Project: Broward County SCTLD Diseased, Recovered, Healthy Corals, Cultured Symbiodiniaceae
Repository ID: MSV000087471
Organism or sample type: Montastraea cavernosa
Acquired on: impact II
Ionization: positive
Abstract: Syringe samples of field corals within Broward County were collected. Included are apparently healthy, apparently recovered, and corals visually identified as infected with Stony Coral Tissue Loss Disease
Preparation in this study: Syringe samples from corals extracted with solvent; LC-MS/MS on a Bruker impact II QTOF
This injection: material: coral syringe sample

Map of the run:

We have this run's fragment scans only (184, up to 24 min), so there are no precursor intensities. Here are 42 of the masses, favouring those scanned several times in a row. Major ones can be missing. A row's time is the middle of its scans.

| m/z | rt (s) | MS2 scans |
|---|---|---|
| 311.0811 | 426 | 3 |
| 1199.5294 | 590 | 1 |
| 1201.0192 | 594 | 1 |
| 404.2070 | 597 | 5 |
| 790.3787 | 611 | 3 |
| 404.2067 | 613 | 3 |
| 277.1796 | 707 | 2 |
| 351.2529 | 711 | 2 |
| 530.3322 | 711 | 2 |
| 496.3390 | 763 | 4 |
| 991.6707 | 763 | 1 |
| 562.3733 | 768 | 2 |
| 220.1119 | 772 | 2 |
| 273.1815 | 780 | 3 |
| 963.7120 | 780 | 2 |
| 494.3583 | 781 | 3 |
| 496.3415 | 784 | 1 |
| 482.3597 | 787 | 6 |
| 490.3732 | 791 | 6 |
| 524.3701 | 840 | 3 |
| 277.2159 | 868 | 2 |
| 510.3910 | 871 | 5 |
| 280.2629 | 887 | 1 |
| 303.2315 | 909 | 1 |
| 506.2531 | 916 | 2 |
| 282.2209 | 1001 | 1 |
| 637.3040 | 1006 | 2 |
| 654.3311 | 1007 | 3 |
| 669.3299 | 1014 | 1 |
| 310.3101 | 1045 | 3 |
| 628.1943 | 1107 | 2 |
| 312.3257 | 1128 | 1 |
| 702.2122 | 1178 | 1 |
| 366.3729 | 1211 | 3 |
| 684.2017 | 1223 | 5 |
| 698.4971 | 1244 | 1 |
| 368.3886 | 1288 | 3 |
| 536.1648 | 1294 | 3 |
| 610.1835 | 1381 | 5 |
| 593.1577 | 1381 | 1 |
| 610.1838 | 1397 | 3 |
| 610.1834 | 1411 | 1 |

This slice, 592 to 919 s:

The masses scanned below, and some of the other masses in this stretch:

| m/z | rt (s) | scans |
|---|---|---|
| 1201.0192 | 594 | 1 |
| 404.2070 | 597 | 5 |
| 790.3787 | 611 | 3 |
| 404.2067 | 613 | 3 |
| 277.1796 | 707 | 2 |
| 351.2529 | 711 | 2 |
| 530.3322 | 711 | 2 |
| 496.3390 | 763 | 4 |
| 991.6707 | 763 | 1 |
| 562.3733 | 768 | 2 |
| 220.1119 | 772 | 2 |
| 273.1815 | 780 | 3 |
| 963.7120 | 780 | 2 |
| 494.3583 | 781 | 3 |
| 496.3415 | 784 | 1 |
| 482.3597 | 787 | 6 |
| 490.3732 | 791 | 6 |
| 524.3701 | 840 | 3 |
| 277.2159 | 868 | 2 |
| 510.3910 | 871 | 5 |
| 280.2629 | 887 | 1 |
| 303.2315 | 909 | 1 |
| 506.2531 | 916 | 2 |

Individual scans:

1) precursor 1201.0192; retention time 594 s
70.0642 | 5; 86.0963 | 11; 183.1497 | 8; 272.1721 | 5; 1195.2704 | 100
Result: Low-mass fragments fit 86.0963 C5H12N+, 70.0642 C4H8N+. No confident formula. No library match.

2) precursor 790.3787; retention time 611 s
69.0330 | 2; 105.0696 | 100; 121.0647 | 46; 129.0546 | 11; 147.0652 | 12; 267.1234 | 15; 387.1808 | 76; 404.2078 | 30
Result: Ion C44H56NO12+, likely [2M+NH4]+ of C22H26O6; structure open. This ion alone may not settle the call.
Fragment ions:
  m/z 404.2078 C22H30NO6+
  m/z 387.1808 C22H27O6+
  m/z 267.1234 C14H19O5+
  m/z 147.0652 C6H11O4+
  m/z 129.0546 C6H9O3+
  m/z 121.0647 C8H9O+
  m/z 105.0696 C8H9+

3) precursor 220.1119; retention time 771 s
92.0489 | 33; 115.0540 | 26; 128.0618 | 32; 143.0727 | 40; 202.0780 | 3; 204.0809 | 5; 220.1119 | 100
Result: Likely N-phenyl-2H-naphthalen-1-imine, C1=Cc2ccccc2C(=Nc2ccccc2)C1 (C16H13N, [M+H]+). Likely class: Naphthalenes.
Ranked candidates for C16H13N [M+H]+:
  N-phenyl-2H-naphthalen-1-imine, C1=Cc2ccccc2C(=Nc2ccccc2)C1 (0.72)
  N-phenyl-1H-naphthalen-2-imine, C1=Cc2ccccc2CC1=Nc1ccccc1 (0.06)
  other (0.22)
Fragment ions:
  m/z 220.1119 C16H14N+ (precursor)
  m/z 204.0809 C15H10N+
  m/z 115.0540 C9H7+
  m/z 92.0489 C6H6N+

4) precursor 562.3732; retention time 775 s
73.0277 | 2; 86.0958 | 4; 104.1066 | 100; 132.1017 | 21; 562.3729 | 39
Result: Tentatively LDGCC 22:6, CCC=CCC=CCC=CCC=CCC=CCC=CCCC(=O)OCC(O)COC(OCC[N+](C)(C)C)C(=O)[O-] or a related isomer (C32H51NO7, [M+H]+). Likely class: Glycerolipids.
Fragment ions:
  m/z 562.3729 C32H52NO7+ (precursor)
  m/z 132.1017 C6H14NO2+
  m/z 104.1066 C5H14NO+

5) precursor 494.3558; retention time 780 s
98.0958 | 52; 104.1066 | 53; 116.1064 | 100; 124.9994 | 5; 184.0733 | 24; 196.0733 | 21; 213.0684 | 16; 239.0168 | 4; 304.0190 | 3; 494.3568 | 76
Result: Tentative composition C25H53NO6P+. Likely class: Glycerophospholipids.
Fragment ions:
  m/z 494.3568 C25H53NO6P+ (precursor)
  m/z 196.0733 C6H15NO4P+
  m/z 184.0733 C5H15NO4P+
  m/z 124.9994 C2H6O4P+
  m/z 116.1064 C6H14NO+
  m/z 104.1066 C5H14NO+
  m/z 98.0958 C6H12N+

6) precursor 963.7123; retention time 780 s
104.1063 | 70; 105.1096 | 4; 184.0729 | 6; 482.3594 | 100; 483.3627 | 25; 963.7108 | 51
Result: Tentative composition C48H105N2O12P2+. Likely class: Glycerophospholipids.
Fragment ions:
  m/z 963.7108 C48H105N2O12P2+ (precursor)
  m/z 184.0729 C5H15NO4P+
  m/z 104.1063 C5H14NO+

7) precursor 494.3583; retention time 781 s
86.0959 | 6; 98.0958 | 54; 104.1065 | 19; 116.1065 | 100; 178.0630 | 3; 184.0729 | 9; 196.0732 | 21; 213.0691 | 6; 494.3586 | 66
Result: Tentative composition C25H53NO6P+. Likely class: Glycerophospholipids.
Fragment ions:
  m/z 494.3586 C25H53NO6P+ (precursor)
  m/z 196.0732 C6H15NO4P+
  m/z 184.0729 C5H15NO4P+
  m/z 116.1065 C6H14NO+
  m/z 104.1065 C5H14NO+
  m/z 98.0958 C6H12N+
  m/z 86.0959 C5H12N+

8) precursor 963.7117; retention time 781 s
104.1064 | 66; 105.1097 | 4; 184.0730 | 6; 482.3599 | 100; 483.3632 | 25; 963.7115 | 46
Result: Tentative composition C48H105N2O12P2+.
Fragment ions:
  m/z 963.7115 C48H105N2O12P2+ (precursor)
  m/z 184.0730 C5H15NO4P+
  m/z 104.1064 C5H14NO+

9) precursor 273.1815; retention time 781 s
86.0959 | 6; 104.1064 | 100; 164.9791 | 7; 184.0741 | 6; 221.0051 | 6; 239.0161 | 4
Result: Low-mass fragments fit 104.1064 C5H14NO+, 86.0959 C5H12N+. Often a marker: 104.1064 (choline); isomers are possible. No confident formula. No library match.

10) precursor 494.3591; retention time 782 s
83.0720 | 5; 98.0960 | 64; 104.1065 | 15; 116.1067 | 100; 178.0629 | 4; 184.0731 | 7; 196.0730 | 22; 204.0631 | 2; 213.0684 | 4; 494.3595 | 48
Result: Tentative composition C25H53NO6P+. Likely class: Glycerophospholipids.
Fragment ions:
  m/z 494.3595 C25H53NO6P+ (precursor)
  m/z 196.0730 C6H15NO4P+
  m/z 184.0731 C5H15NO4P+
  m/z 116.1067 C6H14NO+
  m/z 104.1065 C5H14NO+
  m/z 98.0960 C6H12N+

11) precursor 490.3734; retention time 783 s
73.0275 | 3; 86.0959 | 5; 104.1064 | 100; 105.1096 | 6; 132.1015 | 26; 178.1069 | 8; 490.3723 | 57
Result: [M+H]+ of C26H51NO7; probably LDGCC 16:0, CCCCCCCCCCCCCCCC(=O)OCC(O)COC(OCC[N+](C)(C)C)C(=O)[O-] or a near isomer.
Fragment ions:
  m/z 490.3723 C26H52NO7+ (precursor)
  m/z 178.1069 C7H16NO4+
  m/z 132.1015 C6H14NO2+
  m/z 104.1064 C5H14NO+
  m/z 86.0959 C5H12N+

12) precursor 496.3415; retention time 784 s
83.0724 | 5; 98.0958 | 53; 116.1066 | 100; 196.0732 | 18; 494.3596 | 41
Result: Tentative composition C24H51NO7P+. Likely class: Glycerophospholipids. A better scan would help confirm this.
Fragment ions:
  m/z 196.0732 C6H15NO4P+
  m/z 116.1066 C6H14NO+
  m/z 98.0958 C6H12N+

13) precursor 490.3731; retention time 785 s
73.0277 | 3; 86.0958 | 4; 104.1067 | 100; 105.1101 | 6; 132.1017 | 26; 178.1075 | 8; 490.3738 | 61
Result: [M+H]+ of C26H51NO7; probably LDGCC 16:0, CCCCCCCCCCCCCCCC(=O)OCC(O)COC(OCC[N+](C)(C)C)C(=O)[O-] or a near isomer.
Fragment ions:
  m/z 490.3738 C26H52NO7+ (precursor)
  m/z 178.1075 C7H16NO4+
  m/z 132.1017 C6H14NO2+
  m/z 104.1067 C5H14NO+
  m/z 86.0958 C5H12N+

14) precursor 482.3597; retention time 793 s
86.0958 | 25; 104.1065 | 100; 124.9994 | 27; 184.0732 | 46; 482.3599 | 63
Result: Probably LPC O-16:0, C24H52NO6P, as [M+H]+.
Fragment ions:
  m/z 482.3599 C24H53NO6P+ (precursor)
  m/z 184.0732 C5H15NO4P+
  m/z 124.9994 C2H6O4P+
  m/z 104.1065 C5H14NO+
  m/z 86.0958 C5H12N+

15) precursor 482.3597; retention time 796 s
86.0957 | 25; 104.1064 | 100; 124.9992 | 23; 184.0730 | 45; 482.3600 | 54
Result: Probably LPC O-16:0, C24H52NO6P, as [M+H]+.
Fragment ions:
  m/z 482.3600 C24H53NO6P+ (precursor)
  m/z 184.0730 C5H15NO4P+
  m/z 124.9992 C2H6O4P+
  m/z 104.1064 C5H14NO+
  m/z 86.0957 C5H12N+

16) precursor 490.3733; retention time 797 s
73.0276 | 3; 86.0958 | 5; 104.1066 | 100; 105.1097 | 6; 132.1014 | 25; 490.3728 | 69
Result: [M+H]+ of C26H51NO7; probably LDGCC 16:0, CCCCCCCCCCCCCCCC(=O)OCC(O)COC(OCC[N+](C)(C)C)C(=O)[O-] or a near isomer.
Fragment ions:
  m/z 490.3728 C26H52NO7+ (precursor)
  m/z 132.1014 C6H14NO2+
  m/z 104.1066 C5H14NO+
  m/z 86.0958 C5H12N+

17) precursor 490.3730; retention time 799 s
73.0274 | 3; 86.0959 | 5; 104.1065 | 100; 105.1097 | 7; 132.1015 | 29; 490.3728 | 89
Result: [M+H]+ of C26H51NO7; probably LDGCC 16:0, CCCCCCCCCCCCCCCC(=O)OCC(O)COC(OCC[N+](C)(C)C)C(=O)[O-] or a near isomer.
Fragment ions:
  m/z 490.3728 C26H52NO7+ (precursor)
  m/z 132.1015 C6H14NO2+
  m/z 104.1065 C5H14NO+
  m/z 86.0959 C5H12N+

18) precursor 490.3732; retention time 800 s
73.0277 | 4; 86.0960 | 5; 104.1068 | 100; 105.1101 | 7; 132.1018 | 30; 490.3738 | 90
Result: [M+H]+ of C26H51NO7; probably LDGCC 16:0, CCCCCCCCCCCCCCCC(=O)OCC(O)COC(OCC[N+](C)(C)C)C(=O)[O-] or a near isomer.
Fragment ions:
  m/z 490.3738 C26H52NO7+ (precursor)
  m/z 132.1018 C6H14NO2+
  m/z 104.1068 C5H14NO+
  m/z 86.0960 C5H12N+

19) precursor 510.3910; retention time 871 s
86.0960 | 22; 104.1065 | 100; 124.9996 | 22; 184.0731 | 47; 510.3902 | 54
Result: Probably LPC O-18:0, C26H56NO6P, as [M+H]+.
Fragment ions:
  m/z 510.3902 C26H57NO6P+ (precursor)
  m/z 184.0731 C5H15NO4P+
  m/z 124.9996 C2H6O4P+
  m/z 104.1065 C5H14NO+
  m/z 86.0960 C5H12N+

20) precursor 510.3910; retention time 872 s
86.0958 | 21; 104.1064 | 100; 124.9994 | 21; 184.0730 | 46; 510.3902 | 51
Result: Probably LPC O-18:0, C26H56NO6P, as [M+H]+.
Fragment ions:
  m/z 510.3902 C26H57NO6P+ (precursor)
  m/z 184.0730 C5H15NO4P+
  m/z 124.9994 C2H6O4P+
  m/z 104.1064 C5H14NO+
  m/z 86.0958 C5H12N+

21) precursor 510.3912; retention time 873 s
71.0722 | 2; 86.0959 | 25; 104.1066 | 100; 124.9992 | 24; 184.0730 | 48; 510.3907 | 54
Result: Probably LPC O-18:0, C26H56NO6P, as [M+H]+.
Fragment ions:
  m/z 510.3907 C26H57NO6P+ (precursor)
  m/z 184.0730 C5H15NO4P+
  m/z 124.9992 C2H6O4P+
  m/z 104.1066 C5H14NO+
  m/z 86.0959 C5H12N+

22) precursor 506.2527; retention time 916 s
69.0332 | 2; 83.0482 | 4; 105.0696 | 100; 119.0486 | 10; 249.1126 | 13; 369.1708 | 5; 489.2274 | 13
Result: Ion C30H36NO6+, likely [M+NH4]+ of C30H32O6; structure open.
Ranked candidates for C30H32O6 [M+NH4]+:
  Cc1ccc(C2OCC(C3OC(c4ccc(C)cc4)OC4COC(c5ccc(C)cc5)OC43)O2)cc1 (0.11)
  other (0.89)
Fragment ions:
  m/z 489.2274 C30H33O6+
  m/z 249.1126 C14H17O4+
  m/z 119.0486 C8H7O+
  m/z 105.0696 C8H9+
  m/z 83.0482 C5H7O+

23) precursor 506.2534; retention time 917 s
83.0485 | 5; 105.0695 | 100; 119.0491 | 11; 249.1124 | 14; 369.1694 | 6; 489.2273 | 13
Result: Ion C30H36NO6+, likely [M+NH4]+ of C30H32O6; structure open.
Ranked candidates for C30H32O6 [M+NH4]+:
  Cc1ccc(C2OCC(C3OC(c4ccc(C)cc4)OC4COC(c5ccc(C)cc5)OC43)O2)cc1 (0.11)
  other (0.89)
Fragment ions:
  m/z 489.2273 C30H33O6+
  m/z 369.1694 C22H25O5+
  m/z 249.1124 C14H17O4+
  m/z 119.0491 C8H7O+
  m/z 105.0695 C8H9+
  m/z 83.0485 C5H7O+

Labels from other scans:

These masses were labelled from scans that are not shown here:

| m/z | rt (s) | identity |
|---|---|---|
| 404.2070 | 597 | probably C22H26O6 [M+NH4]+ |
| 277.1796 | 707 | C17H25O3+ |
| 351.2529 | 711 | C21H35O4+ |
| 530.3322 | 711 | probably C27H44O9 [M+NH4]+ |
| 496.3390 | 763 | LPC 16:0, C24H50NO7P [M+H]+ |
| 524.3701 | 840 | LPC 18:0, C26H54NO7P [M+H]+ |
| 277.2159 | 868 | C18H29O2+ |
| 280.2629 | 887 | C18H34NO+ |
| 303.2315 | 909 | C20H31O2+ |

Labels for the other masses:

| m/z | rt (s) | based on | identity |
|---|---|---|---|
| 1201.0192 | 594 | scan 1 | unassigned |
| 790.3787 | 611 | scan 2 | probably C22H26O6 [2M+NH4]+ |
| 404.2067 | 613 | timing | probably [M+NH4]+ of the molecule that gives 790.3787 (C22H26O6) |
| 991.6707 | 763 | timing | probably [2M+H]+ of the molecule that gives 496.3390 (LPC 16:0) |
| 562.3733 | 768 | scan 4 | tentatively LDGCC 22:6 or an isomer, C32H51NO7 [M+H]+ |
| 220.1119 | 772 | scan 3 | likely N-phenyl-2H-naphthalen-1-imine, C16H13N [M+H]+ |
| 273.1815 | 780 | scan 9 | unassigned |
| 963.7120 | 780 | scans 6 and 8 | tentatively C48H105N2O12P2+ |
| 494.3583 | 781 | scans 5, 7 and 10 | tentatively C25H53NO6P+ |
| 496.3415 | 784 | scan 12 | tentatively C24H51NO7P+ |
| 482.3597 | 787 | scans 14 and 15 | likely LPC O-16:0, C24H52NO6P [M+H]+ |
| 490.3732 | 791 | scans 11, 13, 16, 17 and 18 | likely LDGCC 16:0 or an isomer, C26H51NO7 [M+H]+ |
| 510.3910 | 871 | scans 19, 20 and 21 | likely LPC O-18:0, C26H56NO6P [M+H]+ |
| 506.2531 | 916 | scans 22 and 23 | probably C30H32O6 [M+NH4]+ |

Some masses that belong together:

- At 611 s, 2 masses probably come from one molecule, C22H26O6: 790.3787 [2M+NH4]+ and 404.2067 [M+NH4]+.
- At 763 s, 2 masses probably come from one molecule, LPC 16:0 (C24H50NO7P): 496.3390 [M+H]+ and 991.6707 [2M+H]+.